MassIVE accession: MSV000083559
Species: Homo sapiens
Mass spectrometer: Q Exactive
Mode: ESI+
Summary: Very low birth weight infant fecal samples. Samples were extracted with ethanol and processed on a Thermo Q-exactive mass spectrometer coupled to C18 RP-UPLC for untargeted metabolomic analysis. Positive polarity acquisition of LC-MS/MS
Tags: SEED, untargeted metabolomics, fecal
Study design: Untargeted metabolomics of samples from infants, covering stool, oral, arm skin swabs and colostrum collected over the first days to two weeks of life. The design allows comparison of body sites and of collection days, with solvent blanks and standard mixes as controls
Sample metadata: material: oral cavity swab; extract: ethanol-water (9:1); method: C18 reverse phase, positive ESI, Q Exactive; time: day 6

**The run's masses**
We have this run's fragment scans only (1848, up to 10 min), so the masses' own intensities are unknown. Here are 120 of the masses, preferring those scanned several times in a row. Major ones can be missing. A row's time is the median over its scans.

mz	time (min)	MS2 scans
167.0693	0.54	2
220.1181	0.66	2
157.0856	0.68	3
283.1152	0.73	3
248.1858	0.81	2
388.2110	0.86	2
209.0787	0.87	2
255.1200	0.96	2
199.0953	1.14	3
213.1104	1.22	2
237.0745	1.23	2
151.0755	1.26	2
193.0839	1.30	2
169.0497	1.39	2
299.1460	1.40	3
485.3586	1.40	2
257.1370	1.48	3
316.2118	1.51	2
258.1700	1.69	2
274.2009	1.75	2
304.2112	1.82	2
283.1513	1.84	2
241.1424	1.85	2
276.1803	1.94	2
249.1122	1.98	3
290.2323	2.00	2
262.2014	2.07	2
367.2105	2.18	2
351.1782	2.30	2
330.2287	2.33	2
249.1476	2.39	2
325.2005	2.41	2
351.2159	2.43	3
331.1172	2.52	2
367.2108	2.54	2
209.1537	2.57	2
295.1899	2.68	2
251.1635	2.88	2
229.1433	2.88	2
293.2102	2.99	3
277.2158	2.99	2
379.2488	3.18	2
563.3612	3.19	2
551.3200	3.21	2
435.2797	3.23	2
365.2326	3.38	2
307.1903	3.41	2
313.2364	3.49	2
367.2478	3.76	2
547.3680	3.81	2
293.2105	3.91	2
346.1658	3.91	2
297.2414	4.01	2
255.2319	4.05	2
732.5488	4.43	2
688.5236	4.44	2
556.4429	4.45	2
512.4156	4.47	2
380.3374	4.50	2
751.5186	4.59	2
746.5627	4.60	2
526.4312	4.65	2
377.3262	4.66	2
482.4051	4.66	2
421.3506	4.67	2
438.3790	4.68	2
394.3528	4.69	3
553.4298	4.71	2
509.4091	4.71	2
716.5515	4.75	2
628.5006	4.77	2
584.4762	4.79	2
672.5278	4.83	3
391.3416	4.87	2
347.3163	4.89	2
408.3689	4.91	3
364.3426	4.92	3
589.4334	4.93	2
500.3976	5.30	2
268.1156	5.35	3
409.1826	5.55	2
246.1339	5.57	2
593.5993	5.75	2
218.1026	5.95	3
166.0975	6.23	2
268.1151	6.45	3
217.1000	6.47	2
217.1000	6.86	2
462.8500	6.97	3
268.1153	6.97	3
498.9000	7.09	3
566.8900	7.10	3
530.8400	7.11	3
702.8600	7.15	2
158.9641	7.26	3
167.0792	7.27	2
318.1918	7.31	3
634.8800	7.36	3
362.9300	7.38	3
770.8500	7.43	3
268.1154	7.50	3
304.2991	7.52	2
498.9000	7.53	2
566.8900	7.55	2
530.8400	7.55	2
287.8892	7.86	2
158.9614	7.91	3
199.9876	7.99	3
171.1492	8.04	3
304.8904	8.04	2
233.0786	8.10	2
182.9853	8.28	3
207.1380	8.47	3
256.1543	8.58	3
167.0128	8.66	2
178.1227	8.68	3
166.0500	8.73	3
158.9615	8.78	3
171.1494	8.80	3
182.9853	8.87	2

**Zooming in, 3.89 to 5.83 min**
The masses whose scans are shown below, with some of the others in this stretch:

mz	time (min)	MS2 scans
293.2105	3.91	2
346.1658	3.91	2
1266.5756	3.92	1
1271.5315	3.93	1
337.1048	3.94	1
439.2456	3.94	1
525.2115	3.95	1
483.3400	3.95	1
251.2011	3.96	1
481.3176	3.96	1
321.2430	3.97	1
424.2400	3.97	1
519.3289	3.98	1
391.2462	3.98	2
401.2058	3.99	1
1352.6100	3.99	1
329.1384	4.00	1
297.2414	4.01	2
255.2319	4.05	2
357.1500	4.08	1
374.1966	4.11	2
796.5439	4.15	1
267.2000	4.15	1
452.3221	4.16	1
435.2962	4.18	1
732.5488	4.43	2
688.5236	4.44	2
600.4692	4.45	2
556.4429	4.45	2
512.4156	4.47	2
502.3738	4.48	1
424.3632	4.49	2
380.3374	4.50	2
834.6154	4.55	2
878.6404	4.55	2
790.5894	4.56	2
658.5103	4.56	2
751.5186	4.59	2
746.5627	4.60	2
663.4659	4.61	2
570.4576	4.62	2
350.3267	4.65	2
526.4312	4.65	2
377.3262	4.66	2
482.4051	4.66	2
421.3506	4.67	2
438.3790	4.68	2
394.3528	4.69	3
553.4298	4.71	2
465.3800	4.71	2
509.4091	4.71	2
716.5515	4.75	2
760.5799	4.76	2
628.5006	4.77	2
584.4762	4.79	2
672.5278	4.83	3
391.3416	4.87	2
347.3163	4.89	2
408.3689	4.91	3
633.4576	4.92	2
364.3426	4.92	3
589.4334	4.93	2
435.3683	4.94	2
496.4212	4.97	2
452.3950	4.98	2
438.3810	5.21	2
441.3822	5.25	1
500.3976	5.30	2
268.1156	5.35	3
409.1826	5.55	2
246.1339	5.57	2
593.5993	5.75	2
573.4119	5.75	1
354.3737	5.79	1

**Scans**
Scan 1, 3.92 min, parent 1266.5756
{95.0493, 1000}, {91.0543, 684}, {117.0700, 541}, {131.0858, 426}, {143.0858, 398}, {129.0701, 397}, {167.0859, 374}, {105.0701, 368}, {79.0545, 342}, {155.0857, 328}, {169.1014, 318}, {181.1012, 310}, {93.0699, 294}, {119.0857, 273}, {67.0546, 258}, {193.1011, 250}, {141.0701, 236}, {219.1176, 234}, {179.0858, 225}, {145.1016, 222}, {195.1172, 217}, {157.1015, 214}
Small ions: 169.1014 C13H13+, 157.1015 C12H13+, 155.0857 C12H11+, 145.1016 C11H13+, 143.0858 C11H11+, 141.0701 C11H9+, 131.0858 C10H11+, 129.0701 C10H9+, 119.0857 C9H11+, 117.0700 C9H9+, 105.0701 C8H9+, 95.0493 C6H7O+, 93.0699 C7H9+, 91.0543 C7H7+, 79.0545 C6H7+, 67.0546 C5H7+. Formula: undetermined. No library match.

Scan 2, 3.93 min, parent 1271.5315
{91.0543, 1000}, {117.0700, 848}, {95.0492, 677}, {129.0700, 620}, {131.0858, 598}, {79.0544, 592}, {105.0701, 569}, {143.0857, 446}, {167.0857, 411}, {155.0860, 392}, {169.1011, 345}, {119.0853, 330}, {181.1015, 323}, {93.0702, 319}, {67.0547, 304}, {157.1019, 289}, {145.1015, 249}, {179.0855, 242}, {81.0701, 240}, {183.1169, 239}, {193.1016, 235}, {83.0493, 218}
Small ions: 169.1011 C13H13+, 157.1019 C12H13+, 155.0860 C12H11+, 145.1015 C11H13+, 143.0857 C11H11+, 131.0858 C10H11+, 129.0700 C10H9+, 119.0853 C9H11+, 117.0700 C9H9+, 105.0701 C8H9+, 93.0702 C7H9+, 91.0543 C7H7+, 83.0493 C5H7O+, 81.0701 C6H9+, 79.0544 C6H7+, 67.0547 C5H7+. Formula: undetermined. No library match.

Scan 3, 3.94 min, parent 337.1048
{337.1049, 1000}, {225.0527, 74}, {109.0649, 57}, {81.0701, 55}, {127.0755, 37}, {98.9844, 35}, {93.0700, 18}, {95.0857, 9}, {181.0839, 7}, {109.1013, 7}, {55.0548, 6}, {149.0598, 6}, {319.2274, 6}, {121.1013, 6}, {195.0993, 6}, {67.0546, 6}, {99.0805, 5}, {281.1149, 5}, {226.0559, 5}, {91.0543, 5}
Tentative composition C18H18NaO5+.
Assigned peaks: 55.0548 = C4H7+ | 67.0546 = C5H7+ | 81.0701 = C6H9+ | 91.0543 = C7H7+ | 93.0700 = C7H9+ | 95.0857 = C7H11+ | 99.0805 = C6H11O+ | 109.0649 = C7H9O+ | 109.1013 = C8H13+ | 121.1013 = C9H13+ | 127.0755 = C7H11O2+ | 149.0598 = C9H9O2+ | 225.0527 = C12H10NaO3+ | 281.1149 = C16H18NaO3+ (loss of C2O2) | 337.1049 = C18H18NaO5+ precursor

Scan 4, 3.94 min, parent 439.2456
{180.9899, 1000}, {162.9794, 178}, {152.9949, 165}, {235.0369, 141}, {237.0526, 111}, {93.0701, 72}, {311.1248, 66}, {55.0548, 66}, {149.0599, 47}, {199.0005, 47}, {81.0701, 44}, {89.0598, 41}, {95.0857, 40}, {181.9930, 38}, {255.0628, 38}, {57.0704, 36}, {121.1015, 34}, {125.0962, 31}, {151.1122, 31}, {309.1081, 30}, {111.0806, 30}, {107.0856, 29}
C20H40O8P+; most likely C20H39O8P as [M+H]+. No structure assigned.
Structure candidates for C20H39O8P [M+H]+, most likely first: CCCCOC(=O)C(CC(=O)OCCCCO)P(=O)(OCCCC)OCCCC (in silico) 12% | CCCCOC(=O)C(CC(=O)OCC(O)CC)P(=O)(OCCCC)OCCCC (in silico) 3% | other 85%
Assigned peaks: 55.0548 = C4H7+ | 81.0701 = C6H9+ | 89.0598 = C4H9O2+ | 93.0701 = C7H9+ | 149.0599 = C9H9O2+ | 152.9949 = C3H6O5P+ | 162.9794 = C4H4O5P+ | 180.9899 = C4H6O6P+ | 199.0005 = C4H8O7P+ | 235.0369 = C8H12O6P+ | 237.0526 = C8H14O6P+ | 311.1248 = C12H24O7P+

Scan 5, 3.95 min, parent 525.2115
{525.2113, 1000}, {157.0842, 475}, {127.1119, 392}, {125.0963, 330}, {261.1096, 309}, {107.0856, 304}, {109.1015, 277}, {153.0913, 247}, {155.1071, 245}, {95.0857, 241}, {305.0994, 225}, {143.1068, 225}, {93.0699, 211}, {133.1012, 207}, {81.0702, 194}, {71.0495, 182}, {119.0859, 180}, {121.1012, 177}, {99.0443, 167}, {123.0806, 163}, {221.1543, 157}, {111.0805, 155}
C27H34NaO9+; most likely C27H34O9 as [M+Na]+. No structure assigned. A better scan would help confirm this.
Assigned peaks: 71.0495 = C4H7O+ | 81.0702 = C6H9+ | 93.0699 = C7H9+ | 95.0857 = C7H11+ | 99.0443 = C5H7O2+ | 107.0856 = C8H11+ | 109.1015 = C8H13+ | 111.0805 = C7H11O+ | 119.0859 = C9H11+ | 121.1012 = C9H13+ | 125.0963 = C8H13O+ | 127.1119 = C8H15O+ | 133.1012 = C10H13+ | 143.1068 = C8H15O2+ | 153.0913 = C9H13O2+ | 155.1071 = C9H15O2+ | 157.0842 = C6H14NaO3+ | 221.1543 = C14H21O2+ | 261.1096 = C13H18NaO4+ | 305.0994 = C14H18NaO6+ | 525.2113 = C27H34NaO9+ precursor

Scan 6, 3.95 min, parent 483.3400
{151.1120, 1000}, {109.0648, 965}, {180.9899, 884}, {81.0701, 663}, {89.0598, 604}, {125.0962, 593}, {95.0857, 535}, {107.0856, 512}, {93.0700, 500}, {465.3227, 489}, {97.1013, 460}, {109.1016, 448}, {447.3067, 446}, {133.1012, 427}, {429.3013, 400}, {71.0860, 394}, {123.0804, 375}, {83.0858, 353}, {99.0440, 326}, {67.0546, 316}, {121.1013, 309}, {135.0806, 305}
Small ions: 151.1120 C10H15O+, 135.0806 C9H11O+, 133.1012 C10H13+, 121.1013 C9H13+, 109.1016 C8H13+, 107.0856 C8H11+, 97.1013 C7H13+, 95.0857 C7H11+, 93.0700 C7H9+, 89.0598 C4H9O2+, 83.0858 C6H11+, 81.0701 C6H9+, 71.0860 C5H11+, 67.0546 C5H7+. Formula: undetermined. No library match.

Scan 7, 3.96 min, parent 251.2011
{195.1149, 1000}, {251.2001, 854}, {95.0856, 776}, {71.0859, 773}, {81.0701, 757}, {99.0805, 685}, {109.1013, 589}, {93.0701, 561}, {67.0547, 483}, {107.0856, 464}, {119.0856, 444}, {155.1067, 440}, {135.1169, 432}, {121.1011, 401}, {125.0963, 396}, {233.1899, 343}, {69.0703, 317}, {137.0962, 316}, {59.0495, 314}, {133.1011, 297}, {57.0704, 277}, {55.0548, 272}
Composition C16H27O2+; not identified further.
Assigned peaks: 55.0548 = C4H7+ | 57.0704 = C4H9+ | 59.0495 = C3H7O+ | 67.0547 = C5H7+ | 69.0703 = C5H9+ | 71.0859 = C5H11+ | 81.0701 = C6H9+ | 93.0701 = C7H9+ | 95.0856 = C7H11+ | 99.0805 = C6H11O+ | 107.0856 = C8H11+ | 109.1013 = C8H13+ | 119.0856 = C9H11+ | 121.1011 = C9H13+ | 125.0963 = C8H13O+ | 133.1011 = C10H13+ | 135.1169 = C10H15+ | 137.0962 = C9H13O+ | 155.1067 = C9H15O2+ (loss of C7H12) | 233.1899 = C16H25O+ (loss of H2O) | 251.2001 = C16H27O2+ precursor

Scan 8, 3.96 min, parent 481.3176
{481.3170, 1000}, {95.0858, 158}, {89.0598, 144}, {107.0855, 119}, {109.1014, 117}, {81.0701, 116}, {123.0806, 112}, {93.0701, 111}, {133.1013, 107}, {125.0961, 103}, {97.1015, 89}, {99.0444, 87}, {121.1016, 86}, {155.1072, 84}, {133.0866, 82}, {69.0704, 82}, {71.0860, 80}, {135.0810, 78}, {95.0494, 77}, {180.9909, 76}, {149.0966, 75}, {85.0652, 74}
Composition C27H45O7+; not identified further. A better scan would help confirm this.
Assigned peaks: 69.0704 = C5H9+ | 71.0860 = C5H11+ | 81.0701 = C6H9+ | 85.0652 = C5H9O+ | 93.0701 = C7H9+ | 95.0494 = C6H7O+ | 95.0858 = C7H11+ | 97.1015 = C7H13+ | 99.0444 = C5H7O2+ | 107.0855 = C8H11+ | 109.1014 = C8H13+ | 121.1016 = C9H13+ | 125.0961 = C8H13O+ | 133.1013 = C10H13+ | 135.0810 = C9H11O+ | 149.0966 = C10H13O+ | 155.1072 = C9H15O2+ | 481.3170 = C27H45O7+ precursor

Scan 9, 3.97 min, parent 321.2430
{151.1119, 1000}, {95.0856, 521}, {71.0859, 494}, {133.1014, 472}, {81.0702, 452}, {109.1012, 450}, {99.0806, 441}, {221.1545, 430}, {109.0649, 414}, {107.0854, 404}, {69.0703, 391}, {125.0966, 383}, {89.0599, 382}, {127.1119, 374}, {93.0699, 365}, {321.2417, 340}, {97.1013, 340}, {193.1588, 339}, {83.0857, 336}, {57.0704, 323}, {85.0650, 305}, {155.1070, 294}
Level 3: related to FA 18:4, with +C2H4O (+44.0262 Da). (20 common, 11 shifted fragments) Likely C20H32O3, observed as [M+H]+. The scaffold is a hypothesis.
Assigned peaks: 57.0704 = C4H9+ | 69.0703 = C5H9+ | 71.0859 = C5H11+ | 81.0702 = C6H9+ | 83.0857 = C6H11+ | 85.0650 = C5H9O+ | 93.0699 = C7H9+ | 95.0856 = C7H11+ | 99.0806 = C6H11O+ | 107.0854 = C8H11+ | 109.0649 = C7H9O+ | 109.1012 = C8H13+ | 125.0966 = C8H13O+ | 127.1119 = C8H15O+ | 133.1014 = C10H13+ | 151.1119 = C10H15O+ | 155.1070 = C9H15O2+ | 193.1588 = C13H21O+ | 321.2417 = C20H33O3+ precursor

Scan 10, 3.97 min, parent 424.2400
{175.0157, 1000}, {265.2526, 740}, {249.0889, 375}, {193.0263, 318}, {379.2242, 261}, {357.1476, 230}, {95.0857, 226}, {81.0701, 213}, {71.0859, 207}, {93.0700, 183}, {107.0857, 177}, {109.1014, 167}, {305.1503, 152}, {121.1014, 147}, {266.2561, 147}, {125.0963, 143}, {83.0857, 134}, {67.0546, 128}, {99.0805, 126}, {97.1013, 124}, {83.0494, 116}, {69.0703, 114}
Small ions: 125.0963 C8H13O+, 121.1014 C9H13+, 109.1014 C8H13+, 107.0857 C8H11+, 97.1013 C7H13+, 95.0857 C7H11+, 93.0700 C7H9+, 83.0857 C6H11+, 83.0494 C5H7O+, 81.0701 C6H9+, 71.0859 C5H11+, 69.0703 C5H9+, 67.0546 C5H7+. Formula: undetermined. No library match.

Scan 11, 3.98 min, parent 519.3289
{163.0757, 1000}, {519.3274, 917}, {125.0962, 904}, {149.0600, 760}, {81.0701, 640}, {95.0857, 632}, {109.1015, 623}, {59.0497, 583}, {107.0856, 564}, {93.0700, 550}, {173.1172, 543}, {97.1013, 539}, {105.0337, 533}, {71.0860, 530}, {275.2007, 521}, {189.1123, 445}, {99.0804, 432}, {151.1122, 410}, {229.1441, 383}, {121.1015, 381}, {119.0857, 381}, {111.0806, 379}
Small ions: 151.1122 C10H15O+, 121.1015 C9H13+, 119.0857 C9H11+, 109.1015 C8H13+, 107.0856 C8H11+, 97.1013 C7H13+, 95.0857 C7H11+, 93.0700 C7H9+, 81.0701 C6H9+, 71.0860 C5H11+, 59.0497 C3H7O+. Candidate ion formulas, none certain: C25H47N2O9+ 0.17; C30H47O7+ 0.13. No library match.

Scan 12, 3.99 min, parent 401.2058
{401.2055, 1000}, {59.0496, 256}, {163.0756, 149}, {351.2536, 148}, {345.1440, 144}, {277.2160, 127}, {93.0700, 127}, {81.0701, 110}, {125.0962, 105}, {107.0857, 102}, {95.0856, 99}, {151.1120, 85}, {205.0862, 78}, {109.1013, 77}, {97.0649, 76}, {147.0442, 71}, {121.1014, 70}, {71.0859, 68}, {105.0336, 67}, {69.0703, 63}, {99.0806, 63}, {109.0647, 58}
Losses from the precursor: C4H8 to 345.1440. Small ions: 151.1120 C10H15O+, 121.1014 C9H13+, 109.1013 C8H13+, 107.0857 C8H11+, 99.0806 C6H11O+, 95.0856 C7H11+, 93.0700 C7H9+, 81.0701 C6H9+, 71.0859 C5H11+, 69.0703 C5H9+, 59.0496 C3H7O+. Formula: undetermined. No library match.

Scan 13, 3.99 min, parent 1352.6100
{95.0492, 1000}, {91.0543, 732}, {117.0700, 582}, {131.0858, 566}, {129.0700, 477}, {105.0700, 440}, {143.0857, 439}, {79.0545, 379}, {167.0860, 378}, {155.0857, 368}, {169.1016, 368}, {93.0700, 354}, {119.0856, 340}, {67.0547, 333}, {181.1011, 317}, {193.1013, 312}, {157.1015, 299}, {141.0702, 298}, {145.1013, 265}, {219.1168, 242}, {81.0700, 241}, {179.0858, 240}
Small ions: 169.1016 C13H13+, 157.1015 C12H13+, 155.0857 C12H11+, 145.1013 C11H13+, 143.0857 C11H11+, 141.0702 C11H9+, 131.0858 C10H11+, 129.0700 C10H9+, 119.0856 C9H11+, 117.0700 C9H9+, 105.0700 C8H9+, 93.0700 C7H9+, 91.0543 C7H7+, 81.0700 C6H9+, 79.0545 C6H7+, 67.0547 C5H7+. Formula: undetermined. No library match.

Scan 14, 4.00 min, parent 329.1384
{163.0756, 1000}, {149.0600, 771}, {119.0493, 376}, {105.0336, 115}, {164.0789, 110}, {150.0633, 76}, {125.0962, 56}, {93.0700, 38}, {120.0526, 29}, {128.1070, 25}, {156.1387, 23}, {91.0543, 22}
Tentatively 2-(2-benzoyloxyethoxy)ethyl 4-methylbenzoate, Cc1ccc(C(=O)OCCOCCOC(=O)c2ccccc2)cc1 (C19H20O5, [M+H]+). Likely class: Benzene and substituted derivatives.
Structure candidates for C19H20O5 [M+H]+, most likely first: 2-(2-benzoyloxyethoxy)ethyl 4-methylbenzoate, Cc1ccc(C(=O)OCCOCCOC(=O)c2ccccc2)cc1 61% | other 39%
Assigned peaks: 105.0336 = C7H5O+ | 119.0493 = C8H7O+ | 125.0962 = C8H13O+ | 149.0600 = C9H9O2+ | 163.0756 = C10H11O2+

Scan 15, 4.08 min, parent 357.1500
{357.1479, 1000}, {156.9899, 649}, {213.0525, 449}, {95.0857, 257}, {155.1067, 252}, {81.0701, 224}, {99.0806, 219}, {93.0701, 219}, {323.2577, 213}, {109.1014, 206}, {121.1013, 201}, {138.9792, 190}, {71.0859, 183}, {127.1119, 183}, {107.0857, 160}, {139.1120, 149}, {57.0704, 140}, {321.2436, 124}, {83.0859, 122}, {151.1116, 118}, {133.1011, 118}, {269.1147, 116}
Small ions: 139.1120 C9H15O+, 133.1011 C10H13+, 121.1013 C9H13+, 109.1014 C8H13+, 107.0857 C8H11+, 99.0806 C6H11O+, 95.0857 C7H11+, 93.0701 C7H9+, 83.0859 C6H11+, 81.0701 C6H9+, 71.0859 C5H11+, 57.0704 C4H9+. Formula: undetermined. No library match.

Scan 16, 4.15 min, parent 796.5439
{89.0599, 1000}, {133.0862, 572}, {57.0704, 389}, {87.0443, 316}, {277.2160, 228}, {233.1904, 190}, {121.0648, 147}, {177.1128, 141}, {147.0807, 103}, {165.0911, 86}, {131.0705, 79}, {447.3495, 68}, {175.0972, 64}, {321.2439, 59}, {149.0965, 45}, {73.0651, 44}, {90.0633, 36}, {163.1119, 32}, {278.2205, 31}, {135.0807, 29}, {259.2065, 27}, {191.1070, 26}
C40H78NO14+; most likely C40H74O14 as [M+NH4]+. No structure assigned. Likely class: Benzene and substituted derivatives.
Structure candidates for C40H74O14 [M+NH4]+, most likely first: Triton X-100.13, CC(C)(C)CC(C)(C)c1ccc(OCCOCCOCCOCCOCCOCCOCCOCCOCCOCCOCCOCCOCCO)cc1 48% | CCCCCCCCc1ccc(OCCOCCOCCOCCOCCOCCOCCOCCOCCOCCOCCOCCOCCO)cc1 15% | other 37%
Assigned peaks: 57.0704 = C4H9+ | 73.0651 = C4H9O+ | 87.0443 = C4H7O2+ | 89.0599 = C4H9O2+ | 121.0648 = C8H9O+ | 131.0705 = C6H11O3+ | 133.0862 = C6H13O3+ | 147.0807 = C10H11O+ | 149.0965 = C10H13O+ | 165.0911 = C10H13O2+ | 175.0972 = C8H15O4+ | 177.1128 = C8H17O4+ | 233.1904 = C16H25O+ | 277.2160 = C18H29O2+ | 321.2439 = C20H33O3+

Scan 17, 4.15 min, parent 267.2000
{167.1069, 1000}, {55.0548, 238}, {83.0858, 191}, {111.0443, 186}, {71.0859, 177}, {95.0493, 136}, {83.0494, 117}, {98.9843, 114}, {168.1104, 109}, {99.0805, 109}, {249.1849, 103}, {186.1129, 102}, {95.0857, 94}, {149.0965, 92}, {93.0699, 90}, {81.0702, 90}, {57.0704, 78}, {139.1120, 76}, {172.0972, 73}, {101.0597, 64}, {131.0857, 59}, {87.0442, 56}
Small ions: 57.0704 C4H9+, 55.0548 C4H7+. Formula: undetermined. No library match.

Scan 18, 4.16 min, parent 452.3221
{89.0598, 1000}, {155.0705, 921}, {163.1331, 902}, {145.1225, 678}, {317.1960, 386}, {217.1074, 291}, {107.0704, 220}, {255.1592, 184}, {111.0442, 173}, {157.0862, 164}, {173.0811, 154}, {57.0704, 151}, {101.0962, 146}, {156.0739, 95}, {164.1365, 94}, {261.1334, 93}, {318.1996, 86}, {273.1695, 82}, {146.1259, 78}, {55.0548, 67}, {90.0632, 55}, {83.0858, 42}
[M+NH4]+ of C22H42O8, probably Bis[2-(2-butoxyethoxy)ethyl] hexandioate, CCCCOCCOCCOC(=O)CCCCC(=O)OCCOCCOCCCC.
Structure candidates for C22H42O8 [M+NH4]+, most likely first: Bis[2-(2-butoxyethoxy)ethyl] hexandioate, CCCCOCCOCCOC(=O)CCCCC(=O)OCCOCCOCCCC 71% | bis[2-(2-butoxyethoxy)ethyl] 2-propylpropanedioate, CCCCOCCOCCOC(=O)C(CCC)C(=O)OCCOCCOCCCC 3% | other 26%
Assigned peaks: 55.0548 = C4H7+ | 57.0704 = C4H9+ (piece *CCCC) | 83.0858 = C6H11+ | 89.0598 = C4H9O2+ | 101.0962 = C6H13O+ (piece *CCOCCCC) | 107.0704 = C4H11O3+ | 111.0442 = C6H7O2+ | 145.1225 = C8H17O2+ (piece *CCOCCOCCCC) | 155.0705 = C8H11O3+ | 157.0862 = C8H13O3+ | 163.1331 = C8H19O3+ (piece *OCCOCCOCCCC) | 173.0811 = C8H13O4+ | 217.1074 = C10H17O5+

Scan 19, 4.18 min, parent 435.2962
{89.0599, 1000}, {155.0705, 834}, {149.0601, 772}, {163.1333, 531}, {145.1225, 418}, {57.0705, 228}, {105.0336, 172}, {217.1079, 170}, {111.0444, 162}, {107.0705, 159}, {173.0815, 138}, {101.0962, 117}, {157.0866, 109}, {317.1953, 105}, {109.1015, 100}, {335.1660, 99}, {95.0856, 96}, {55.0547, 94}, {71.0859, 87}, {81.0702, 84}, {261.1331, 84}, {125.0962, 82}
Appears at about the same time as scan 18, and together they fit one molecule, C22H42O8, as [M+NH4]+ there and [M+H]+ here. Tentative: Bis[2-(2-butoxyethoxy)ethyl] hexandioate (C22H42O8, [M+H]+), O=C(CCCCC(=O)OCCOCCOCCCC)OCCOCCOCCCC, or a close isomer.
Assigned peaks: 55.0547 = C4H7+ | 57.0705 = C4H9+ | 89.0599 = C4H9O2+ | 101.0962 = C6H13O+ | 107.0705 = C4H11O3+ | 111.0444 = C6H7O2+ | 145.1225 = C8H17O2+ | 155.0705 = C8H11O3+ | 157.0866 = C8H13O3+ | 163.1333 = C8H19O3+ | 173.0815 = C8H13O4+ | 217.1079 = C10H17O5+ | 261.1331 = C12H21O6+ | 317.1953 = C16H29O6+

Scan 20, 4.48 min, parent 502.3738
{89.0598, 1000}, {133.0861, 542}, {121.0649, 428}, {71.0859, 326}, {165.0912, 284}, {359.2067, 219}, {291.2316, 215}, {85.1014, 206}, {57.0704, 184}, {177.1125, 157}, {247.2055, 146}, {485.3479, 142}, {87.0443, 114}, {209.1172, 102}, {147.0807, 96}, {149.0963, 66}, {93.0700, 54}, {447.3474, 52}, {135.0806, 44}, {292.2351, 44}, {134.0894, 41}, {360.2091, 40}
Composition C27H52NO7+; not identified further. Likely class: Benzene and substituted derivatives.
Assigned peaks: 57.0704 = C4H9+ | 71.0859 = C5H11+ | 85.1014 = C6H13+ | 87.0443 = C4H7O2+ | 93.0700 = C7H9+ | 121.0649 = C8H9O+ | 135.0806 = C9H11O+ | 147.0807 = C10H11O+ | 149.0963 = C10H13O+ | 165.0912 = C10H13O2+ | 209.1172 = C12H17O3+ | 247.2055 = C17H27O+ | 359.2067 = C18H31O7+ | 485.3479 = C27H49O7+ (loss of NH3)

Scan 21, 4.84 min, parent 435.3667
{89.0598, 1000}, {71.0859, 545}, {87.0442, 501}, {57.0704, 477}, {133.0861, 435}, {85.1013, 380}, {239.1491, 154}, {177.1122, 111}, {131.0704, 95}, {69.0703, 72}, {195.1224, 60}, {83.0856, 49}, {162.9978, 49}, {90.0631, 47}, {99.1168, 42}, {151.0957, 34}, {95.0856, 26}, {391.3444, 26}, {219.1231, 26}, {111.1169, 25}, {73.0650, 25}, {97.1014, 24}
Composition C24H51O6+; not identified further.
Assigned peaks: 57.0704 = C4H9+ | 69.0703 = C5H9+ | 71.0859 = C5H11+ | 83.0856 = C6H11+ | 85.1013 = C6H13+ | 87.0442 = C4H7O2+ | 99.1168 = C7H15+ | 131.0704 = C6H11O3+ | 195.1224 = C8H19O5+ | 239.1491 = C10H23O6+

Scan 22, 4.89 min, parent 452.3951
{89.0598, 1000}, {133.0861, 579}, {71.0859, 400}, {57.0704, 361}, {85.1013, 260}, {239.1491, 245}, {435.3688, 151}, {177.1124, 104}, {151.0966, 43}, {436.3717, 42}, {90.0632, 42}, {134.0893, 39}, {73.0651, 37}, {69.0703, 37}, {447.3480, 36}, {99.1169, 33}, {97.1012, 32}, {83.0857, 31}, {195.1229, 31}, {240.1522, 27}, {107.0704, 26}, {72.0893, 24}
Tentatively CCCCCCCCCCCCCCOCCOCCOCCOCCOCCO or a related isomer (C24H50O6, [M+NH4]+). Likely class: Organooxygen compounds.
Assigned peaks: 57.0704 = C4H9+ | 71.0859 = C5H11+ | 85.1013 = C6H13+ | 151.0966 = C6H15O4+ | 239.1491 = C10H23O6+ | 435.3688 = C24H51O6+ (loss of NH3)

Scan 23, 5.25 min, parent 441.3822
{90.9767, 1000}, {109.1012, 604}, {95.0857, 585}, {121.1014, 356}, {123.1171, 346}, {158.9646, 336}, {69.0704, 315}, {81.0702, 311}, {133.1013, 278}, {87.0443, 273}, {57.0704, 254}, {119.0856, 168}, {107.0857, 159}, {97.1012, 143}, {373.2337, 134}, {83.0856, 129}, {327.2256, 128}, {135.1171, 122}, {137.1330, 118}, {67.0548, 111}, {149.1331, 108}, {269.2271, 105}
Small ions: 149.1331 C11H17+, 137.1330 C10H17+, 135.1171 C10H15+, 133.1013 C10H13+, 123.1171 C9H15+, 121.1014 C9H13+, 119.0856 C9H11+, 109.1012 C8H13+, 107.0857 C8H11+, 97.1012 C7H13+, 95.0857 C7H11+, 87.0443 C4H7O2+, 83.0856 C6H11+, 81.0702 C6H9+, 69.0704 C5H9+, 67.0548 C5H7+, 57.0704 C4H9+. Formula: undetermined. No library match.

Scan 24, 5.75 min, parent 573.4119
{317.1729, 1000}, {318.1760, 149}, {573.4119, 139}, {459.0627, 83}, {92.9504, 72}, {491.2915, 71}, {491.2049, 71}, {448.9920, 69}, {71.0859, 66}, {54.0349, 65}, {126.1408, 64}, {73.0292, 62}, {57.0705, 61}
C33H58NaO6+; most likely C33H58O6 as [M+Na]+. No structure assigned.
Assigned peaks: 57.0705 = C4H9+ | 71.0859 = C5H11+ | 73.0292 = C3H5O2+ | 317.1729 = C17H26NaO4+ | 573.4119 = C33H58NaO6+ precursor

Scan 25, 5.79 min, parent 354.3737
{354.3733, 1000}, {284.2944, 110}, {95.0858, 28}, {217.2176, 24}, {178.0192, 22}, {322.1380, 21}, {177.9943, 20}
Composition C23H48NO+; not identified further.
Structure candidates for C23H47NO [M+H]+, most likely first: N-pentan-3-yloctadecanamide, CCCCCCCCCCCCCCCCCC(=O)NC(CC)CC 14% | N-(3-methylbutan-2-yl)octadecanamide, CCCCCCCCCCCCCCCCCC(=O)NC(C)C(C)C 4% | N-(3-methylbutyl)octadecanamide, CCCCCCCCCCCCCCCCCC(=O)NCCC(C)C 4% | amylamine-C18:0, CCCCCCCCCCCCCCCCCC(=O)NCCCCC 3% | other 75%
Assigned peaks: 95.0858 = C7H11+ | 284.2944 = C18H38NO+ (loss of C5H10) | 354.3733 = C23H48NO+ precursor

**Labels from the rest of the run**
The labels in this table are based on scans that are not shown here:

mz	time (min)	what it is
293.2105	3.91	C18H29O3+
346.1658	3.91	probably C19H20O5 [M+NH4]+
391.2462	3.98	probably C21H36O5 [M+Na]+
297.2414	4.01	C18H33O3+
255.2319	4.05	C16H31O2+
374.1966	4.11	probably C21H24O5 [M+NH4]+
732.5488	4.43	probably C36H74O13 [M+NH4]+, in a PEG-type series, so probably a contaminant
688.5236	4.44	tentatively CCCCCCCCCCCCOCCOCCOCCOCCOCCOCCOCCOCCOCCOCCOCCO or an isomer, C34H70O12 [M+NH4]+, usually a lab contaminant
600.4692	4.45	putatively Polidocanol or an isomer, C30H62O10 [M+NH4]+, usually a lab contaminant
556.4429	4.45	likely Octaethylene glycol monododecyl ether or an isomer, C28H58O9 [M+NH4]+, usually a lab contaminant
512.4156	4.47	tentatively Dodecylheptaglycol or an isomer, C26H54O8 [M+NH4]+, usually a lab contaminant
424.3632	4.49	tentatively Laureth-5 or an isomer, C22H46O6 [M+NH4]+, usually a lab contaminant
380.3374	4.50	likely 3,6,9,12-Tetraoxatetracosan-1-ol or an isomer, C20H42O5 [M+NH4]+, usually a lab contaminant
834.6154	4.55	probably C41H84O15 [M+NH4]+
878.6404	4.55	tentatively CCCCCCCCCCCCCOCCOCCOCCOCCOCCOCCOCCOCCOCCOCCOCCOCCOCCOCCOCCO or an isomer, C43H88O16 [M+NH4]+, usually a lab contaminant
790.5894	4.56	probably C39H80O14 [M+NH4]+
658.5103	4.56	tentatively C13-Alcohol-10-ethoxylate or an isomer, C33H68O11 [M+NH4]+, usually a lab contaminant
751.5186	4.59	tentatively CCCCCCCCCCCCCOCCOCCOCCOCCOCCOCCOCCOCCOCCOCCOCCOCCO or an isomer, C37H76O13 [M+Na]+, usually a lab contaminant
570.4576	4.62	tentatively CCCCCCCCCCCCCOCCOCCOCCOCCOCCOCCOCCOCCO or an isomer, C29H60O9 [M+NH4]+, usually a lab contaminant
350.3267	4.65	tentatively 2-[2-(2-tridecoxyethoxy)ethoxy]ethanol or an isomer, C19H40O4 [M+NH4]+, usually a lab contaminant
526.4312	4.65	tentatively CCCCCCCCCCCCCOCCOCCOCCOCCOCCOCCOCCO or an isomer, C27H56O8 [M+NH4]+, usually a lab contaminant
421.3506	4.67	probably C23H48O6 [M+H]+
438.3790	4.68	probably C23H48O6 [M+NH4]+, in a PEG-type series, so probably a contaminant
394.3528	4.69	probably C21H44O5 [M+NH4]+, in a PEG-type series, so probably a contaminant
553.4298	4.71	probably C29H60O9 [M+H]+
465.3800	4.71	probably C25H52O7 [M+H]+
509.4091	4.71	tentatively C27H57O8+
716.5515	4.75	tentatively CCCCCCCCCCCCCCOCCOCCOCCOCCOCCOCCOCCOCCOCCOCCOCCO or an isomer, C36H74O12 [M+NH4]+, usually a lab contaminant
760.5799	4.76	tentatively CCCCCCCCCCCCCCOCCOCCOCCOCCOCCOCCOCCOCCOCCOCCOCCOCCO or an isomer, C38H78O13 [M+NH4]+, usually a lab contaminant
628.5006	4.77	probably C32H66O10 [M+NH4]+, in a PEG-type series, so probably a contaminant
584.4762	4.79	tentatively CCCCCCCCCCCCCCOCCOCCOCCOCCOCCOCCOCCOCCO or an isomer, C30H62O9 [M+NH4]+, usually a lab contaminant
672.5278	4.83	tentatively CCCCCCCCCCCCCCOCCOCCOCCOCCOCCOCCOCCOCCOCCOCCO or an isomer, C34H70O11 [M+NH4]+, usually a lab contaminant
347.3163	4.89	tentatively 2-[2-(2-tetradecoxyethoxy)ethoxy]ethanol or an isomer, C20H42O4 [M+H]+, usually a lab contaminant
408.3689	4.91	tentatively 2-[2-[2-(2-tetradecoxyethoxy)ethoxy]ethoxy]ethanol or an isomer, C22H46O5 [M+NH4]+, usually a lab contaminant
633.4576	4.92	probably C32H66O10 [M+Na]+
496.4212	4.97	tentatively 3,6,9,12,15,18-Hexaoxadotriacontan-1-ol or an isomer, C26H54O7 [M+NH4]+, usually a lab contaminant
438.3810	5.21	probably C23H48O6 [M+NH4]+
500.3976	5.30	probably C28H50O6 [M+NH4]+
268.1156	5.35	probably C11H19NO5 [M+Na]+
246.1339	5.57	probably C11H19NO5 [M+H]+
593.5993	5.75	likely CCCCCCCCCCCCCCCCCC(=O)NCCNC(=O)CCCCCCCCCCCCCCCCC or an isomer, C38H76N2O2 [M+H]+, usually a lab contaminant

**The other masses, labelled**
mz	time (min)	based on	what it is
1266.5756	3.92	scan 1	not assigned
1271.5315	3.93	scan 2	not assigned
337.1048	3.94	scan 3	tentatively C18H18NaO5+
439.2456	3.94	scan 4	probably C20H39O8P [M+H]+
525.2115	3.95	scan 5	probably C27H34O9 [M+Na]+
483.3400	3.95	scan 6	not assigned
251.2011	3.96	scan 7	C16H27O2+
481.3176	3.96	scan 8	probably C27H45O7+
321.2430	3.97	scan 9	probably C20H32O3 [M+H]+
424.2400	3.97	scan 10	not assigned
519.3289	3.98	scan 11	not assigned
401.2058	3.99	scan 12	not assigned
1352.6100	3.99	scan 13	not assigned
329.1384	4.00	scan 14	tentatively 2-(2-benzoyloxyethoxy)ethyl 4-methylbenzoate, C19H20O5 [M+H]+, usually a lab contaminant
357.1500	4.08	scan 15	not assigned
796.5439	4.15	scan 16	probably C40H74O14 [M+NH4]+
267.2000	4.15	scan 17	not assigned
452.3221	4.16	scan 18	likely Bis[2-(2-butoxyethoxy)ethyl] hexandioate, C22H42O8 [M+NH4]+, usually a lab contaminant
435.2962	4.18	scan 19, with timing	probably [M+H]+ of the molecule that gives 452.3221 (likely Bis[2-(2-butoxyethoxy)ethyl] hexandioate), usually a lab contaminant
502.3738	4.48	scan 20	C27H52NO7+, in a PEG-type series, so probably a contaminant
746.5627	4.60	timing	probably [M+NH4]+ of the molecule that gives 751.5186 (C37H76O13), usually a lab contaminant
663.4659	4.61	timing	probably [M+Na]+ of the molecule that gives 658.5103 (tentatively C13-Alcohol-10-ethoxylate or an isomer), usually a lab contaminant
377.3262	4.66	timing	probably [M+H]+ of the molecule that gives 394.3528 (C21H44O5), in a PEG-type series, so probably a contaminant
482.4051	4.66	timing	probably [M+NH4]+ of the molecule that gives 465.3800 (C25H52O7)
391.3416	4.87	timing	probably [M+H]+ of the molecule that gives 408.3689 (C22H46O5), usually a lab contaminant
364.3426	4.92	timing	probably [M+NH4]+ of the molecule that gives 347.3163 (tentatively 2-[2-(2-tetradecoxyethoxy)ethoxy]ethanol or an isomer), usually a lab contaminant
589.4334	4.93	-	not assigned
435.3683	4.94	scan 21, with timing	probably [M+H]+ of the molecule that gives 452.3950 (tentatively CCCCCCCCCCCCCCOCCOCCOCCOCCOCCO or an isomer), usually a lab contaminant
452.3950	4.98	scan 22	tentatively CCCCCCCCCCCCCCOCCOCCOCCOCCOCCO or an isomer, C24H50O6 [M+NH4]+, usually a lab contaminant
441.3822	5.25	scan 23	not assigned
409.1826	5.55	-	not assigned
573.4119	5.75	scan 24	probably C33H58O6 [M+Na]+
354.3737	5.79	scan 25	C23H48NO+

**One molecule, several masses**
- At 4.16 min, 2 masses probably come from one molecule, likely Bis[2-(2-butoxyethoxy)ethyl] hexandioate (C22H42O8), usually a lab contaminant: 452.3221 [M+NH4]+ and 435.2962 [M+H]+.
- At 4.56 min, 2 masses probably come from one molecule, tentatively C13-Alcohol-10-ethoxylate or an isomer (C33H68O11), usually a lab contaminant: 658.5103 [M+NH4]+ and 663.4659 [M+Na]+.
- At 4.59 min, 2 masses probably come from one molecule, tentatively CCCCCCCCCCCCCOCCOCCOCCOCCOCCOCCOCCOCCOCCOCCOCCOCCO or an isomer (C37H76O13), usually a lab contaminant: 751.5186 [M+Na]+ and 746.5627 [M+NH4]+.
- At 4.69 min, 2 masses probably come from one molecule, C21H44O5, in a PEG-type series, so probably a contaminant: 394.3528 [M+NH4]+ and 377.3262 [M+H]+.
- At 4.71 min, 2 masses probably come from one molecule, C25H52O7: 465.3800 [M+H]+ and 482.4051 [M+NH4]+.
- At 4.89 min, 2 masses probably come from one molecule, tentatively 2-[2-(2-tetradecoxyethoxy)ethoxy]ethanol or an isomer (C20H42O4), usually a lab contaminant: 347.3163 [M+H]+ and 364.3426 [M+NH4]+.
- At 4.91 min, 2 masses probably come from one molecule, tentatively 2-[2-[2-(2-tetradecoxyethoxy)ethoxy]ethoxy]ethanol or an isomer (C22H46O5), usually a lab contaminant: 408.3689 [M+NH4]+ and 391.3416 [M+H]+.
- At 4.98 min, 2 masses probably come from one molecule, tentatively CCCCCCCCCCCCCCOCCOCCOCCOCCOCCO or an isomer (C24H50O6), usually a lab contaminant: 452.3950 [M+NH4]+ and 435.3683 [M+H]+.